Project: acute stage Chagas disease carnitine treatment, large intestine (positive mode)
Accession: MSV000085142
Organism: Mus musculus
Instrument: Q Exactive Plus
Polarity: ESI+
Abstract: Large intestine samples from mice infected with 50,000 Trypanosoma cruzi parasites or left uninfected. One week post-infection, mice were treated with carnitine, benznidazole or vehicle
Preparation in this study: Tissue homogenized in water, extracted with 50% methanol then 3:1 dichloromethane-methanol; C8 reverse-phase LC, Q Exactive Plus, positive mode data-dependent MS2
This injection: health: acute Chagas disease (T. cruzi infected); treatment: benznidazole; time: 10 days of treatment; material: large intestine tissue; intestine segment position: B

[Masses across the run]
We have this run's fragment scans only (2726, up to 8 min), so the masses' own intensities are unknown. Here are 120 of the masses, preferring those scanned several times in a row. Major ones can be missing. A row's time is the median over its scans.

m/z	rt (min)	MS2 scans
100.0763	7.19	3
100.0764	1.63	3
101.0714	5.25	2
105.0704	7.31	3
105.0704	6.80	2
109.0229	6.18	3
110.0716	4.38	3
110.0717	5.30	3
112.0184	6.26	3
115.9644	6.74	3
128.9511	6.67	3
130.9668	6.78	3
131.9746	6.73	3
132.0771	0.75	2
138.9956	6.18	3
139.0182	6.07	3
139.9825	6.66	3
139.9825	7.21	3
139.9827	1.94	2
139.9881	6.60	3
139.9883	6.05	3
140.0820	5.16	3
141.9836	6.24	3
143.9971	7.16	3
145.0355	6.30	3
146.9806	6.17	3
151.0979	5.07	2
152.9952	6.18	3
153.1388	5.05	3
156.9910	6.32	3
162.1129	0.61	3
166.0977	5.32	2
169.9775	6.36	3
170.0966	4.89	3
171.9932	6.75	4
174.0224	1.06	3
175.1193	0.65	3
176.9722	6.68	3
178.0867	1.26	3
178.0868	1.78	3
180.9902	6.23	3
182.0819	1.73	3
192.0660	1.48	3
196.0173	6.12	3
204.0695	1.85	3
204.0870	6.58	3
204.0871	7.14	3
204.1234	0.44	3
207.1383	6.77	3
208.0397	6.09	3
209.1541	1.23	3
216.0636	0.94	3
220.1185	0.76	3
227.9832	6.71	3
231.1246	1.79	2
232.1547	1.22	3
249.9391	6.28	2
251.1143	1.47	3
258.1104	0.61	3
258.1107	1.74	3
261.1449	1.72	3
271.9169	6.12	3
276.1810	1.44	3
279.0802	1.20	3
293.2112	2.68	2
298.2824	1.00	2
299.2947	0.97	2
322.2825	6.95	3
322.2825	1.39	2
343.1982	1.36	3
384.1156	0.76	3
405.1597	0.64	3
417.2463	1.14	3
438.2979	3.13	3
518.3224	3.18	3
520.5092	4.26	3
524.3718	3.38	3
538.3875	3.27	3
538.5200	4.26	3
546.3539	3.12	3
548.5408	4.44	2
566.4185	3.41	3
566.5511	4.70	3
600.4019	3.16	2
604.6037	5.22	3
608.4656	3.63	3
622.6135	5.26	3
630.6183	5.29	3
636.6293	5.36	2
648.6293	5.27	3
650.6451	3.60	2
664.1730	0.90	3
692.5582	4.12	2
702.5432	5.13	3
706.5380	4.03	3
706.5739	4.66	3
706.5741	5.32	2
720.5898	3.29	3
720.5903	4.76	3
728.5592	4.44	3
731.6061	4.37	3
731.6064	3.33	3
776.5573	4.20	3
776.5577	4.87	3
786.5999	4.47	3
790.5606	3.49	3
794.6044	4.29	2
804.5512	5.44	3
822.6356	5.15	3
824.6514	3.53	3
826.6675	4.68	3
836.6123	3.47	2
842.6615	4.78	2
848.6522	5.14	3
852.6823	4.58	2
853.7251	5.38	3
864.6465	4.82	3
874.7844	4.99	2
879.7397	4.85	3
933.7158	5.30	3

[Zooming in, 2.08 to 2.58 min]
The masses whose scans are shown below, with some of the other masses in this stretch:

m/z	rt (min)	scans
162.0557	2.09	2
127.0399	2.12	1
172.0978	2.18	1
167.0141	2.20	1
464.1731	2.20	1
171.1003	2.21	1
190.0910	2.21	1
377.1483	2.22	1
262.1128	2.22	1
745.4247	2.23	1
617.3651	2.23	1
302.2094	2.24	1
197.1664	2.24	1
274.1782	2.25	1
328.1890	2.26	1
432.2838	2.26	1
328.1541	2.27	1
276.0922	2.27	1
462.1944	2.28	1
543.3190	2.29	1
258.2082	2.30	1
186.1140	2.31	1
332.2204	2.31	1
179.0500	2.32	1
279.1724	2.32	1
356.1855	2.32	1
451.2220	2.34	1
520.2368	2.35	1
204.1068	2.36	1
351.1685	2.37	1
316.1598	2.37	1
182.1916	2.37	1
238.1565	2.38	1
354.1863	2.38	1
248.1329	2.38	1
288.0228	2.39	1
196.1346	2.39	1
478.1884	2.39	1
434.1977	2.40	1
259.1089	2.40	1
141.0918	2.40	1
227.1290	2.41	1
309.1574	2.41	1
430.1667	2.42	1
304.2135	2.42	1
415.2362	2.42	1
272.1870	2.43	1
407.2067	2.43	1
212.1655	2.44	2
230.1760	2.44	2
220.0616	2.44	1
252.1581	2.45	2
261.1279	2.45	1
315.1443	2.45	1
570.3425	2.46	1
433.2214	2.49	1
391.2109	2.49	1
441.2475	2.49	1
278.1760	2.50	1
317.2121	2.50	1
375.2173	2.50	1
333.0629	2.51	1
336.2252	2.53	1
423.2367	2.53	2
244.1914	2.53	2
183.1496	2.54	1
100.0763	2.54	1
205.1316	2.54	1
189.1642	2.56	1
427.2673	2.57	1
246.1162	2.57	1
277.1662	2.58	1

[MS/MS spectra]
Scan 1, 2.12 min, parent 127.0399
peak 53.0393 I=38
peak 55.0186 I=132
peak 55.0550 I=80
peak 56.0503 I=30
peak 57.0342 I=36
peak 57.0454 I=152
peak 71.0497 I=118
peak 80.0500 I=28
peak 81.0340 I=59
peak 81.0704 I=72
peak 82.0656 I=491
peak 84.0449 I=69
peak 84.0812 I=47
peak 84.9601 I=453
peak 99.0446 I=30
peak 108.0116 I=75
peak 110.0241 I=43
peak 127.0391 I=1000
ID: Neutral losses: CH2O2 to 81.0340. Low-mass fragments fit 99.0446 C5H7O2+, 81.0340 C5H5O+, 71.0497 C4H7O+, 57.0454 C2H5N2+, 57.0342 C3H5O+, 55.0550 C4H7+, 55.0186 C3H3O+, 53.0393 C4H5+. No formula scored well. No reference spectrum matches.

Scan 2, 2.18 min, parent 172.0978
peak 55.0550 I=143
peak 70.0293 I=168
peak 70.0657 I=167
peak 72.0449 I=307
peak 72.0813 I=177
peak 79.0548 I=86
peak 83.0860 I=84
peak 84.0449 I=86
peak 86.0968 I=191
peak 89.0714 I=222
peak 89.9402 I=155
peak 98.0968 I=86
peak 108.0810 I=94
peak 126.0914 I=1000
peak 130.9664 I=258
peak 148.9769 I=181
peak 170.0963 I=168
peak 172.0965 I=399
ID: Ion formula probably C8H14NO3+. Confidence 0.51.
Peak assignments:
- 172.0965 C8H14NO3+ (precursor)
- 126.0914 C7H12NO+
- 108.0810 C7H10N+
- 98.0968 C6H12N+
- 86.0968 C5H12N+
- 84.0449 C4H6NO+
- 83.0860 C6H11+
- 79.0548 C6H7+
- 72.0813 C4H10N+
- 72.0449 C3H6NO+
- 70.0657 C4H8N+
- 70.0293 C3H4NO+
- 55.0550 C4H7+

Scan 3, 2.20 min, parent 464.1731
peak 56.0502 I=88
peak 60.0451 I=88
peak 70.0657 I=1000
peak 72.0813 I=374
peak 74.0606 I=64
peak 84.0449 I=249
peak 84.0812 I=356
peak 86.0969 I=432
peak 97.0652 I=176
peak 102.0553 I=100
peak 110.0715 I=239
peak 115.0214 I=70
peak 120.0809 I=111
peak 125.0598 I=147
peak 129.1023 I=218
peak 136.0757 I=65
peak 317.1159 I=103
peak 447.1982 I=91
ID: Ion formula probably C18H30N3O9S+. Confidence 0.69.
Peak assignments:
- 317.1159 C13H21N2O5S+
- 136.0757 C8H10NO+
- 129.1023 C6H13N2O+
- 125.0598 C7H9O2+
- 120.0809 C8H10N+
- 115.0214 C5H7OS+
- 110.0715 C5H8N3+
- 102.0553 C4H8NO2+
- 97.0652 C6H9O+
- 86.0969 C5H12N+
- 84.0812 C5H10N+
- 84.0449 C4H6NO+
- 74.0606 C3H8NO+
- 72.0813 C4H10N+
- 70.0657 C4H8N+
- 60.0451 C2H6NO+
- 56.0502 C3H6N+

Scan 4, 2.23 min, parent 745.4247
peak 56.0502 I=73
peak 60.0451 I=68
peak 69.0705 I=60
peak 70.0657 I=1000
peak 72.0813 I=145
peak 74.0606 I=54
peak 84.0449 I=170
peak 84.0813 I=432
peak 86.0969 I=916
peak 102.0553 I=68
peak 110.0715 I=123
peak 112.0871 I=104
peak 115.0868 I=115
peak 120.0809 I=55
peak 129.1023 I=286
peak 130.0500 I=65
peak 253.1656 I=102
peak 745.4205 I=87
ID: Ion formula probably C31H57N10O11+. Confidence 0.57.
Peak assignments:
- 745.4205 C31H57N10O11+ (precursor)
- 130.0500 C5H8NO3+
- 129.1023 C6H13N2O+
- 120.0809 C8H10N+
- 115.0868 C5H11N2O+
- 112.0871 C5H10N3+
- 110.0715 C5H8N3+
- 102.0553 C4H8NO2+
- 86.0969 C5H12N+
- 84.0813 C5H10N+
- 84.0449 C4H6NO+
- 74.0606 C3H8NO+
- 72.0813 C4H10N+
- 70.0657 C4H8N+
- 69.0705 C5H9+
- 60.0451 C2H6NO+
- 56.0502 C3H6N+

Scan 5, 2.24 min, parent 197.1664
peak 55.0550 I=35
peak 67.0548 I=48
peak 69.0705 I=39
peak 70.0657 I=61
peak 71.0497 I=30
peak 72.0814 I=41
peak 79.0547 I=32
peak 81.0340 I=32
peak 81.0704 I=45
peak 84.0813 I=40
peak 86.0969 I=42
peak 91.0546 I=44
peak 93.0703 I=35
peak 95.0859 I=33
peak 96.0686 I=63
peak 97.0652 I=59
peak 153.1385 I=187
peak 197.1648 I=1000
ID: Low-mass fragments fit 153.1385 C9H17N2+, 97.0652 C6H9O+, 95.0859 C7H11+, 93.0703 C7H9+, 86.0969 C5H12N+, 84.0813 C5H10N+, 81.0704 C6H9+, 81.0340 C5H5O+, 79.0547 C6H7+, 72.0814 C4H10N+, 71.0497 C4H7O+, 70.0657 C4H8N+, 69.0705 C5H9+, 67.0548 C5H7+, 55.0550 C4H7+. No formula scored well. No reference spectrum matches.

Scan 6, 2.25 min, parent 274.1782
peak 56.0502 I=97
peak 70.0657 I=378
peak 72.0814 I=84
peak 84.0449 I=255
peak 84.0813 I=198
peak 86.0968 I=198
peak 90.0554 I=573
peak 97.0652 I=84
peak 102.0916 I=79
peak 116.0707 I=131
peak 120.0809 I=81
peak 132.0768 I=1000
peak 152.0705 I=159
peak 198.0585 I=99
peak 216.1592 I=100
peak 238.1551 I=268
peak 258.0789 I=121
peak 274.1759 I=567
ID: Low-mass fragments fit 120.0809 C8H10N+, 116.0707 C5H10NO2+, 102.0916 C5H12NO+, 97.0652 C6H9O+, 90.0554 C3H8NO2+, 86.0968 C5H12N+, 84.0813 C5H10N+, 84.0449 C4H6NO+, 72.0814 C4H10N+, 70.0657 C4H8N+, 56.0502 C3H6N+. No formula scored well. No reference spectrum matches.

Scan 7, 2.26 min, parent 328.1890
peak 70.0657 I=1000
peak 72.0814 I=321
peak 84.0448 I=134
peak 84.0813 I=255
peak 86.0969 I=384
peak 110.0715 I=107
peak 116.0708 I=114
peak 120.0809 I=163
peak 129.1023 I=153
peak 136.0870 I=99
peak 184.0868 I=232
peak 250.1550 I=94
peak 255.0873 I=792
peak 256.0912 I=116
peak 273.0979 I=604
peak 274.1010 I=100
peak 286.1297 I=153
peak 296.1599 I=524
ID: Low-mass fragments fit 136.0870 C7H10N3+, 120.0809 C8H10N+, 116.0708 C5H10NO2+, 110.0715 C5H8N3+, 86.0969 C5H12N+, 84.0813 C5H10N+, 84.0448 C4H6NO+, 72.0814 C4H10N+, 70.0657 C4H8N+. No formula scored well. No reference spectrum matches.

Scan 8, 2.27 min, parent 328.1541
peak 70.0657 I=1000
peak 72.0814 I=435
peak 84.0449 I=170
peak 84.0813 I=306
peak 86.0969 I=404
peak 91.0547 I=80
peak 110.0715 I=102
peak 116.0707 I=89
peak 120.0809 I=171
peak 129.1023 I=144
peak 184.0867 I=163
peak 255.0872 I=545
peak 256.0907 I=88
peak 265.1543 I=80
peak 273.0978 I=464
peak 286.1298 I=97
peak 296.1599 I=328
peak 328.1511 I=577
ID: Low-mass fragments fit 120.0809 C8H10N+, 116.0707 C5H10NO2+, 110.0715 C5H8N3+, 91.0547 C7H7+, 86.0969 C5H12N+, 84.0813 C5H10N+, 84.0449 C4H6NO+, 72.0814 C4H10N+, 70.0657 C4H8N+. No formula scored well. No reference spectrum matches.

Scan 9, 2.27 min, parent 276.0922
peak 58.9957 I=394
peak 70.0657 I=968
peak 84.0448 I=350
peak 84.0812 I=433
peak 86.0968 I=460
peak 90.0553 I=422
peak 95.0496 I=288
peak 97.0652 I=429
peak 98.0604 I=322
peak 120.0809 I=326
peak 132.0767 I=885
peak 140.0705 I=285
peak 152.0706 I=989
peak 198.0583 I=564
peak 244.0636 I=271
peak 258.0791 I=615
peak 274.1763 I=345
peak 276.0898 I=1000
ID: Low-mass fragments fit 98.0604 C5H8NO+, 97.0652 C6H9O+, 95.0496 C6H7O+, 90.0553 C3H8NO2+, 86.0968 C5H12N+, 84.0812 C5H10N+, 84.0448 C4H6NO+, 70.0657 C4H8N+. No formula scored well. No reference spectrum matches.

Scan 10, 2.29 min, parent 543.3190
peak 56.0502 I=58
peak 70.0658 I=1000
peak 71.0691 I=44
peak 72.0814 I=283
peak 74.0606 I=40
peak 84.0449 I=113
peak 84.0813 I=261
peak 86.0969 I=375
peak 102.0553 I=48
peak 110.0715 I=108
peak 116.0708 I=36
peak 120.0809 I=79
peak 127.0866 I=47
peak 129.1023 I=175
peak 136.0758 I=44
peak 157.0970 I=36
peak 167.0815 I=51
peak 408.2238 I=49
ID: Low-mass fragments fit 120.0809 C8H10N+, 110.0715 C5H8N3+, 86.0969 C5H12N+, 84.0813 C5H10N+, 84.0449 C4H6NO+, 72.0814 C4H10N+, 70.0658 C4H8N+, 56.0502 C3H6N+. Ranked ion formulas (unconfirmed): C27H48N2O7P+ 0.19. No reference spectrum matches.

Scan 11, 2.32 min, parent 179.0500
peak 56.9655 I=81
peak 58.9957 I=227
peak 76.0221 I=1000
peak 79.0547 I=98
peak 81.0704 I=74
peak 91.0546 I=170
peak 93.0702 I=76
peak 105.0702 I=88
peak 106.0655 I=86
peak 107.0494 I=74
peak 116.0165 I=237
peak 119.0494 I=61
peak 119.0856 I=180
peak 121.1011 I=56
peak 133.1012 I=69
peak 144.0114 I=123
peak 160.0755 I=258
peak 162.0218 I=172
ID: Low-mass fragments fit 106.0655 C7H8N+, 105.0702 C8H9+. No formula scored well. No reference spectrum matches.

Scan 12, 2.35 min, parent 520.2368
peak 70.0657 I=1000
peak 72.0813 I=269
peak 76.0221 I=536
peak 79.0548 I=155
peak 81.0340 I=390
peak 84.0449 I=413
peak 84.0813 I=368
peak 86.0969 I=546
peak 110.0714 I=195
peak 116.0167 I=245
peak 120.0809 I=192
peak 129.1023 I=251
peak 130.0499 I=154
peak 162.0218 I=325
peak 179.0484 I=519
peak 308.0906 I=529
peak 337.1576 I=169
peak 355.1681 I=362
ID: Low-mass fragments fit 130.0499 C5H8NO3+, 120.0809 C8H10N+, 110.0714 C5H8N3+, 86.0969 C5H12N+, 84.0813 C5H10N+, 84.0449 C4H6NO+, 81.0340 C5H5O+, 79.0548 C6H7+, 72.0813 C4H10N+, 70.0657 C4H8N+. No formula scored well. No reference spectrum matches.

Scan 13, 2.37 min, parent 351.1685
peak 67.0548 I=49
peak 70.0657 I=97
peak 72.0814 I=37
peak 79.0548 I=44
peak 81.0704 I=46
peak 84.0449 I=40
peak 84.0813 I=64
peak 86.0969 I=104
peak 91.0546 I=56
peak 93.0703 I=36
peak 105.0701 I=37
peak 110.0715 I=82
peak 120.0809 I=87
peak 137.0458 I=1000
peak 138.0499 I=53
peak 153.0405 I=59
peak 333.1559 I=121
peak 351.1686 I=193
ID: Ion formula probably C16H23N4O5+. Confidence 0.69.
Peak assignments:
- 351.1686 C16H23N4O5+ (precursor)
- 333.1559 C16H21N4O4+
- 153.0405 C5H5N4O2+
- 120.0809 C8H10N+
- 110.0715 C5H8N3+
- 91.0546 C7H7+
- 86.0969 C5H12N+
- 84.0813 C5H10N+
- 84.0449 C4H6NO+
- 81.0704 C6H9+
- 79.0548 C6H7+
- 70.0657 C4H8N+
- 67.0548 C5H7+

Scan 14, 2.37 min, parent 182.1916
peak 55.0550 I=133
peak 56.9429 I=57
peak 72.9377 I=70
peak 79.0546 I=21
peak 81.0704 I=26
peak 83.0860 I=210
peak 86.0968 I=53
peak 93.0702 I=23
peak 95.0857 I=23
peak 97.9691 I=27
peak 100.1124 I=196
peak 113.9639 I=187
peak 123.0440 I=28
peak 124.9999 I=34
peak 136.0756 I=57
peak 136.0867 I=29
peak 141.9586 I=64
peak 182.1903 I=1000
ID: Ion formula C12H24N+; adduct and structure open. Confidence 0.99.
Peak assignments:
- 182.1903 C12H24N+ (precursor)
- 100.1124 C6H14N+
- 95.0857 C7H11+
- 93.0702 C7H9+
- 86.0968 C5H12N+
- 83.0860 C6H11+
- 81.0704 C6H9+
- 79.0546 C6H7+
- 55.0550 C4H7+

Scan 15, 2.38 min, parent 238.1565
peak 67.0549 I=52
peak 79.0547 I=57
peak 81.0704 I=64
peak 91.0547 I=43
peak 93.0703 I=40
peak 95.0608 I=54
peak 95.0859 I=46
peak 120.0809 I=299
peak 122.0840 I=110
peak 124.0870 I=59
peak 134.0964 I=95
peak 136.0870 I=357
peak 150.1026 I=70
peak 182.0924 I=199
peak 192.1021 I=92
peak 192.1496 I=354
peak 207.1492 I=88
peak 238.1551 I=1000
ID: C12H20N3O2+; most likely C12H19N3O2 as [M+H]+. No structure assigned. Confidence 0.75.
Peak assignments:
- 238.1551 C12H20N3O2+ (precursor)
- 192.1496 C11H18N3+
- 192.1021 C11H14NO2+
- 182.0924 C8H12N3O2+
- 150.1026 C8H12N3+
- 136.0870 C7H10N3+
- 134.0964 C9H12N+
- 124.0870 C6H10N3+
- 122.0840 C7H10N2+•
- 120.0809 C8H10N+
- 95.0859 C7H11+
- 95.0608 C5H7N2+
- 93.0703 C7H9+
- 91.0547 C7H7+
- 81.0704 C6H9+
- 79.0547 C6H7+
- 67.0549 C5H7+

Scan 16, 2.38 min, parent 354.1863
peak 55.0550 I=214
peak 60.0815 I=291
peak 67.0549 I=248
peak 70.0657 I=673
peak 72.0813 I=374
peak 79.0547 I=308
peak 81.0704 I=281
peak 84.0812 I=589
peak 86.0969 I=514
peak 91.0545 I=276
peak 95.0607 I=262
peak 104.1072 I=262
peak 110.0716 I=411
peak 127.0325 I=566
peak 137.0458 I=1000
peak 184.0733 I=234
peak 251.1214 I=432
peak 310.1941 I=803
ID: Low-mass fragments fit 110.0716 C5H8N3+, 104.1072 C5H14NO+, 95.0607 C5H7N2+, 91.0545 C7H7+, 86.0969 C5H12N+, 84.0812 C5H10N+, 81.0704 C6H9+, 79.0547 C6H7+, 72.0813 C4H10N+, 70.0657 C4H8N+, 67.0549 C5H7+, 60.0815 C3H10N+, 55.0550 C4H7+. No formula scored well. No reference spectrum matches.

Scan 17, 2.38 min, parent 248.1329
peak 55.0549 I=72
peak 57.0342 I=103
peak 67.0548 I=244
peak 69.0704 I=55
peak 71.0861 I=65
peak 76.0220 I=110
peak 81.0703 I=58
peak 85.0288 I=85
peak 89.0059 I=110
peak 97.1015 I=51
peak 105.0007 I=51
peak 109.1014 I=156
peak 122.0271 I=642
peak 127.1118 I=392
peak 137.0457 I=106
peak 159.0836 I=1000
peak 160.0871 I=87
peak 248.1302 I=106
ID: C11H22NO3S+; most likely C11H21NO3S as [M+H]+. No structure assigned. Confidence 0.99. Class: Carboxylic acids and derivatives.
Peak assignments:
- 248.1302 C11H22NO3S+ (precursor)
- 159.0836 C8H15OS+
- 127.1118 C8H15O+
- 122.0271 C3H8NO2S+
- 109.1014 C8H13+
- 105.0007 C3H5O2S+
- 97.1015 C7H13+
- 89.0059 C3H5OS+
- 85.0288 C4H5O2+
- 81.0703 C6H9+
- 76.0220 C2H6NS+
- 71.0861 C5H11+
- 69.0704 C5H9+
- 67.0548 C5H7+
- 57.0342 C3H5O+
- 55.0549 C4H7+
Chance of each structure for C11H21NO3S [M+H]+:
- CCCCCC(=O)CCSCC(N)C(=O)O (in silico) (0.16)
- other (0.84)

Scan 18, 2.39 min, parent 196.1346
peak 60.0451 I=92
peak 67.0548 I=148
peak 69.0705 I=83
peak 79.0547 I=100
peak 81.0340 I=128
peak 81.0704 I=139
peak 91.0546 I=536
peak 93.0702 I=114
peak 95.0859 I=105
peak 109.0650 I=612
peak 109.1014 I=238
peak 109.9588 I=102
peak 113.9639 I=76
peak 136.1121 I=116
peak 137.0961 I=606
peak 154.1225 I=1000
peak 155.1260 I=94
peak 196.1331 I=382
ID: Ion formula C11H18NO2+; adduct and structure open. Confidence 1.00.
Peak assignments:
- 196.1331 C11H18NO2+ (precursor)
- 154.1225 C9H16NO+
- 137.0961 C9H13O+
- 136.1121 C9H14N+
- 109.1014 C8H13+
- 109.0650 C7H9O+
- 95.0859 C7H11+
- 93.0702 C7H9+
- 91.0546 C7H7+
- 81.0704 C6H9+
- 81.0340 C5H5O+
- 79.0547 C6H7+
- 69.0705 C5H9+
- 67.0548 C5H7+
- 60.0451 C2H6NO+

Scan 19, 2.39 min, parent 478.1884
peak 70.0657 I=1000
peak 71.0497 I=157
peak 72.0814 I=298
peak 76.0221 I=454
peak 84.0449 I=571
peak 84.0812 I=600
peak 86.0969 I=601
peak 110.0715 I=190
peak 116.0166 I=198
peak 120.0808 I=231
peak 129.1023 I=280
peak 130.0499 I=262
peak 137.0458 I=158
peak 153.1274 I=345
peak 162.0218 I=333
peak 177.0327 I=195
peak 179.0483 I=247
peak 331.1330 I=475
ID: Low-mass fragments fit 130.0499 C5H8NO3+, 120.0808 C8H10N+, 110.0715 C5H8N3+, 86.0969 C5H12N+, 84.0812 C5H10N+, 84.0449 C4H6NO+, 72.0814 C4H10N+, 71.0497 C4H7O+, 70.0657 C4H8N+. No formula scored well. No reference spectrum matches.

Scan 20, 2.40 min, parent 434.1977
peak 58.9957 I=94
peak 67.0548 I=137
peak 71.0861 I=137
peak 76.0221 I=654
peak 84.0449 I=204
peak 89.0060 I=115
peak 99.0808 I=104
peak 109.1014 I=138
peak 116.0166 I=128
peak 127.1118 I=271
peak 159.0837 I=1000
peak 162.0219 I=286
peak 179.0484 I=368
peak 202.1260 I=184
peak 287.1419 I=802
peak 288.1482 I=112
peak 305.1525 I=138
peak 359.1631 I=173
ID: C18H32N3O7S+; most likely C18H31N3O7S as [M+H]+. No structure assigned. Confidence 0.97. Class: Carboxylic acids and derivatives.
Peak assignments:
- 359.1631 C16H27N2O5S+
- 305.1525 C13H25N2O4S+
- 287.1419 C13H23N2O3S+
- 202.1260 C10H20NOS+
- 179.0484 C5H11N2O3S+
- 162.0219 C5H8NO3S+
- 159.0837 C8H15OS+
- 127.1118 C8H15O+
- 116.0166 C4H6NOS+
- 109.1014 C8H13+
- 99.0808 C6H11O+
- 89.0060 C3H5OS+
- 84.0449 C4H6NO+
- 76.0221 C2H6NS+
- 71.0861 C5H11+
- 67.0548 C5H7+
- 58.9957 C2H3S+
Chance of each structure for C18H31N3O7S [M+H]+:
- CCCCCC(=O)CCSCC(NC(=O)CCC(N)C(=O)O)C(=O)NCC(=O)O (in silico) (0.21)
- other (0.79)

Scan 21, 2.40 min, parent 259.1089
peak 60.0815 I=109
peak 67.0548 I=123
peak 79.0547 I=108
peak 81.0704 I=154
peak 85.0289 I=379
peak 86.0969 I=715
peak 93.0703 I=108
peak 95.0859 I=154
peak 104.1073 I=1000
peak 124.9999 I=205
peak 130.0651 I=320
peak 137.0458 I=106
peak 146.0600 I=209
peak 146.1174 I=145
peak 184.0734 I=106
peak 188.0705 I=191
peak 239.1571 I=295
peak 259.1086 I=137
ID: Low-mass fragments fit 130.0651 C9H8N+, 104.1073 C5H14NO+, 95.0859 C7H11+, 93.0703 C7H9+, 85.0289 C4H5O2+, 81.0704 C6H9+, 79.0547 C6H7+, 67.0548 C5H7+, 60.0815 C3H10N+. No formula scored well. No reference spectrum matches.

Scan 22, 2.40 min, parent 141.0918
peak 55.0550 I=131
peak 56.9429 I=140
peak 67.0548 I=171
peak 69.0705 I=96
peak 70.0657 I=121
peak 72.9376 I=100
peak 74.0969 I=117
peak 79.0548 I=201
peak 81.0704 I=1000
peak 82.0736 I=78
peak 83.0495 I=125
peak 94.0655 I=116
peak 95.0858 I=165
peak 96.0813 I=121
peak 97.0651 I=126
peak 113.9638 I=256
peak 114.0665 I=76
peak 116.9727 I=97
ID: Neutral losses: CH2O2 to 95.0858, C2H4O2 to 81.0704. Low-mass fragments fit 114.0665 C4H8N3O+, 97.0651 C6H9O+, 96.0813 C6H10N+, 95.0858 C7H11+, 94.0655 C6H8N+, 83.0495 C5H7O+, 81.0704 C6H9+, 79.0548 C6H7+, 70.0657 C4H8N+, 69.0705 C5H9+, 67.0548 C5H7+, 55.0550 C4H7+. No formula scored well. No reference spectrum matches.

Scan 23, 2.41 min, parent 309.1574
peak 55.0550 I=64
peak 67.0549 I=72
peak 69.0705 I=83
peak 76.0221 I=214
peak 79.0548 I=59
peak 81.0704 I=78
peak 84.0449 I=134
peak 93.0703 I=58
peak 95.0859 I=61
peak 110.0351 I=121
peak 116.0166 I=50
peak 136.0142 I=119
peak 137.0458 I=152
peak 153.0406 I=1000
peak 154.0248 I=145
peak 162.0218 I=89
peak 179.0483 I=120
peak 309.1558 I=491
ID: Low-mass fragments fit 110.0351 C4H4N3O+, 95.0859 C7H11+, 93.0703 C7H9+, 84.0449 C4H6NO+, 81.0704 C6H9+, 79.0548 C6H7+, 69.0705 C5H9+, 67.0549 C5H7+, 55.0550 C4H7+. No formula scored well. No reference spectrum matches.

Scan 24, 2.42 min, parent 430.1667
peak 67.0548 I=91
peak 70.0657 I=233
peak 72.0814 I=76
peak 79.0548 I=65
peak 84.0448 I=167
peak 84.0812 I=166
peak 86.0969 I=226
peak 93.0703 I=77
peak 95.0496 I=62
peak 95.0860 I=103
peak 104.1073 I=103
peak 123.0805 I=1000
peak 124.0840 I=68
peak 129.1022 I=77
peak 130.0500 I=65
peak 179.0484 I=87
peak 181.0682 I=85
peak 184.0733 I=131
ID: Low-mass fragments fit 130.0500 C5H8NO3+, 104.1073 C5H14NO+, 95.0860 C7H11+, 95.0496 C6H7O+, 93.0703 C7H9+, 86.0969 C5H12N+, 84.0812 C5H10N+, 84.0448 C4H6NO+, 79.0548 C6H7+, 72.0814 C4H10N+, 70.0657 C4H8N+, 67.0548 C5H7+. No formula scored well. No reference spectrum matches.

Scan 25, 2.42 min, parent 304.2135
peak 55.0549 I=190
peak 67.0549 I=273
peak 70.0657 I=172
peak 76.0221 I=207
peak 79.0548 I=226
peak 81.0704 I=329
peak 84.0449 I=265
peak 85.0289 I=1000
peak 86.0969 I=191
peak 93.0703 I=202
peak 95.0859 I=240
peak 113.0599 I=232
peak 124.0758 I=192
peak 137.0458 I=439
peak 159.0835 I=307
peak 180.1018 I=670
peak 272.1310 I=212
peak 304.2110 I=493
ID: Lipid: CAR 8:0;O (C15H29NO5, [M+H]+). The places of the oxygens and of any double bond are not determined.
Peak assignments:
- 304.2110 C15H30NO5+ (precursor)
- 137.0458 C4H9O5+
- 124.0758 C7H10NO+
- 113.0599 C6H9O2+
- 95.0859 C7H11+
- 93.0703 C7H9+
- 86.0969 C5H12N+
- 85.0289 C4H5O2+
- 84.0449 C4H6NO+
- 81.0704 C6H9+
- 79.0548 C6H7+
- 70.0657 C4H8N+
- 67.0549 C5H7+
- 55.0549 C4H7+

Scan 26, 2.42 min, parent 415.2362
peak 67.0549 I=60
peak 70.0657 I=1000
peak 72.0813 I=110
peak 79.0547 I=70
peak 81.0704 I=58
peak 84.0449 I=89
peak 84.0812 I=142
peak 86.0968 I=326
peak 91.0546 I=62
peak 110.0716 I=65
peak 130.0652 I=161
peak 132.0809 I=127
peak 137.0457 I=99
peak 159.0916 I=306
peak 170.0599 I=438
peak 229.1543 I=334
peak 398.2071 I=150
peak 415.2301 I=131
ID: C22H31N4O4+; most likely C22H30N4O4 as [M+H]+. No structure assigned. Confidence 0.96.
Peak assignments:
- 415.2301 C22H31N4O4+ (precursor)
- 398.2071 C22H28N3O4+
- 229.1543 C11H21N2O3+
- 170.0599 C11H8NO+
- 159.0916 C10H11N2+
- 137.0457 C5H5N4O+
- 132.0809 C9H10N+
- 130.0652 C9H8N+
- 110.0716 C5H8N3+
- 91.0546 C7H7+
- 86.0968 C5H12N+
- 84.0812 C5H10N+
- 84.0449 C4H6NO+
- 81.0704 C6H9+
- 79.0547 C6H7+
- 72.0813 C4H10N+
- 70.0657 C4H8N+
- 67.0549 C5H7+
Chance of each structure for C22H30N4O4 [M+H]+:
- CCC(C)C(NC(=O)C1CCCN1C(=O)C(N)Cc1c[nH]c2ccccc12)C(=O)O (0.49)
- CC(C)CC(NC(=O)C1CCCN1C(=O)C(N)Cc1c[nH]c2ccccc12)C(=O)O (0.05)
- other (0.46)

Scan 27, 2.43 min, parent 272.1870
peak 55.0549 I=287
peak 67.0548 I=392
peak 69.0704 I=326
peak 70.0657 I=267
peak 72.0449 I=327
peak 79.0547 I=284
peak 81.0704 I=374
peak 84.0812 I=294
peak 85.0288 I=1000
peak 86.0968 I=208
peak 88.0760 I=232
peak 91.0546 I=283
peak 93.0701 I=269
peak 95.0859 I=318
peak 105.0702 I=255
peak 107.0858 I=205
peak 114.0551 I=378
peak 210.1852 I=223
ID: Ion formula probably C14H26NO4+. Confidence 0.66.
Peak assignments:
- 210.1852 C13H24NO+
- 114.0551 C5H8NO2+
- 107.0858 C8H11+
- 105.0702 C8H9+
- 95.0859 C7H11+
- 93.0701 C7H9+
- 91.0546 C7H7+
- 88.0760 C4H10NO+
- 86.0968 C5H12N+
- 85.0288 C4H5O2+
- 84.0812 C5H10N+
- 81.0704 C6H9+
- 79.0547 C6H7+
- 72.0449 C3H6NO+
- 70.0657 C4H8N+
- 69.0704 C5H9+
- 67.0548 C5H7+
- 55.0549 C4H7+

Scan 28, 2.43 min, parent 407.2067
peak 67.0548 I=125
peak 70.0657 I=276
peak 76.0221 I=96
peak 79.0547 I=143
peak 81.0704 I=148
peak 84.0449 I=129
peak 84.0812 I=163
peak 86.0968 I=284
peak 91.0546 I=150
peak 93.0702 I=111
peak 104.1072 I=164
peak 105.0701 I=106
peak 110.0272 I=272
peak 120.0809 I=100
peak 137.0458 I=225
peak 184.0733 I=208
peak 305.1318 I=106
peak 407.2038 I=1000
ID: Low-mass fragments fit 120.0809 C8H10N+, 105.0701 C8H9+, 104.1072 C5H14NO+, 93.0702 C7H9+, 91.0546 C7H7+, 86.0968 C5H12N+, 84.0812 C5H10N+, 84.0449 C4H6NO+, 81.0704 C6H9+, 79.0547 C6H7+, 70.0657 C4H8N+, 67.0548 C5H7+. No formula scored well. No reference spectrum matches.

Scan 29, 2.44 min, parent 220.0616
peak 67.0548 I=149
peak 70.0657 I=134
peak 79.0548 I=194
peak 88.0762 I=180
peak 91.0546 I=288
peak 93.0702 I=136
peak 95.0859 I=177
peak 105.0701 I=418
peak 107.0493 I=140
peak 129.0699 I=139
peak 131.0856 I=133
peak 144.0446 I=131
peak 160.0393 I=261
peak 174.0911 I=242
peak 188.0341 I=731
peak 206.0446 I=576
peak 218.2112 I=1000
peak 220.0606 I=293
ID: Low-mass fragments fit 107.0493 C7H7O+, 105.0701 C8H9+, 93.0702 C7H9+, 91.0546 C7H7+, 79.0548 C6H7+, 67.0548 C5H7+. No formula scored well. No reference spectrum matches.

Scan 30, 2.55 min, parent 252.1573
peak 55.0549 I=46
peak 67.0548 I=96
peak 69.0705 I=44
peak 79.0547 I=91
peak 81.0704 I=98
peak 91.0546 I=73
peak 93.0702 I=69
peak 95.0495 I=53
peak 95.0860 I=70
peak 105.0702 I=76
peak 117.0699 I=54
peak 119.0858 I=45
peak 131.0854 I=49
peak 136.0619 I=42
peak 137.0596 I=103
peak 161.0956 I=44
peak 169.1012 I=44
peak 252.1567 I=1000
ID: Ion formula C12H23NNaO3+; adduct and structure open. Another ion of the same compound would help confirm this. Confidence 0.92.
Peak assignments:
- 252.1567 C12H23NNaO3+ (precursor)
- 161.0956 C11H13O+
- 137.0596 C8H9O2+
- 131.0854 C10H11+
- 119.0858 C9H11+
- 117.0699 C9H9+
- 105.0702 C8H9+
- 95.0860 C7H11+
- 95.0495 C6H7O+
- 93.0702 C7H9+
- 91.0546 C7H7+
- 81.0704 C6H9+
- 79.0547 C6H7+
- 69.0705 C5H9+
- 67.0548 C5H7+
- 55.0549 C4H7+

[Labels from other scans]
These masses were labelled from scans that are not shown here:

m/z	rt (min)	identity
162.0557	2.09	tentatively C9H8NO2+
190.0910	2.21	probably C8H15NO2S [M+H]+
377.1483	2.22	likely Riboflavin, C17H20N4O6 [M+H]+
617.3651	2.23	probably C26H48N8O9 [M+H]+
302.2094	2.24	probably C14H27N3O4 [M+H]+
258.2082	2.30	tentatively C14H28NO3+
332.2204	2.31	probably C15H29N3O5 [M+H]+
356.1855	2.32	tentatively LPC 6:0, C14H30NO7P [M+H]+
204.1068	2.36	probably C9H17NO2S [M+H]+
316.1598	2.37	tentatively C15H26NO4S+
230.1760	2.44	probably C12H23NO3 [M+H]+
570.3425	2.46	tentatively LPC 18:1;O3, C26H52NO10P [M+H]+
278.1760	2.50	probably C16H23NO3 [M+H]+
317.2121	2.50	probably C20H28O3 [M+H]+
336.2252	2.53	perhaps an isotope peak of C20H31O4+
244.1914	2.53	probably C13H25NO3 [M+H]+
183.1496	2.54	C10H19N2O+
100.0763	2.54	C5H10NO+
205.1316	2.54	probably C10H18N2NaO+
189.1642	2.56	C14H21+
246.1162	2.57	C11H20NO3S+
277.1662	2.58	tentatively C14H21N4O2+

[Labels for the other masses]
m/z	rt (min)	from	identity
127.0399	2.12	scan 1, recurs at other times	unknown (perhaps background, or a peak's tail)
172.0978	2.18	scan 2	tentatively C8H14NO3+
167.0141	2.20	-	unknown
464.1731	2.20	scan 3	tentatively C18H30N3O9S+
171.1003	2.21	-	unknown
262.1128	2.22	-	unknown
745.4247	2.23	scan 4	tentatively C31H57N10O11+
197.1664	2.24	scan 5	unknown
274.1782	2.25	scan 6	unknown
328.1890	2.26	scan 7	unknown
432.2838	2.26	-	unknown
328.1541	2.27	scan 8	unknown
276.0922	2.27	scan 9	unknown
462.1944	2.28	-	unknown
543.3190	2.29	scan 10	unknown
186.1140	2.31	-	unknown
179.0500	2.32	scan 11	unknown
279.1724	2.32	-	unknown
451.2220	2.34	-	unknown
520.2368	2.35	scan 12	unknown
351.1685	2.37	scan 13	tentatively C16H23N4O5+
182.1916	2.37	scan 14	C12H24N+
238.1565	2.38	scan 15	probably C12H19N3O2 [M+H]+
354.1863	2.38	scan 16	unknown
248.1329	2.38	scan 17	probably C11H21NO3S [M+H]+
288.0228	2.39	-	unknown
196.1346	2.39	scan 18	C11H18NO2+
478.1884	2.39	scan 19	unknown
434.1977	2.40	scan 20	probably C18H31N3O7S [M+H]+
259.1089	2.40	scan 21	unknown
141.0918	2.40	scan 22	unknown
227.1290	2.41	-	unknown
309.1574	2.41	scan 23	unknown
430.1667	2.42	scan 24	unknown
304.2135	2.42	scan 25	CAR 8:0;O, C15H29NO5 [M+H]+
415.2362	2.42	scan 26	probably C22H30N4O4 [M+H]+
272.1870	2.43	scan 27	tentatively C14H26NO4+
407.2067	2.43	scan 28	unknown
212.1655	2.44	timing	probably [M+H-H2O]+ of the molecule that gives 230.1760 (C12H23NO3)
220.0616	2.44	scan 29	unknown
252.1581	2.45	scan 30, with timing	probably [M+Na]+ of the molecule that gives 230.1760 (C12H23NO3)
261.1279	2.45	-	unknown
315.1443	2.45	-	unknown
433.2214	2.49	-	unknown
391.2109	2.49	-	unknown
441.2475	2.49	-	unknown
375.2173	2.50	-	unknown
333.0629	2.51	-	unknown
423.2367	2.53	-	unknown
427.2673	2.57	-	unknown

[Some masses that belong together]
- At 2.44 min, 3 masses probably come from one molecule, C12H23NO3: 230.1760 [M+H]+, 252.1581 [M+Na]+ and 212.1655 [M+H-H2O]+.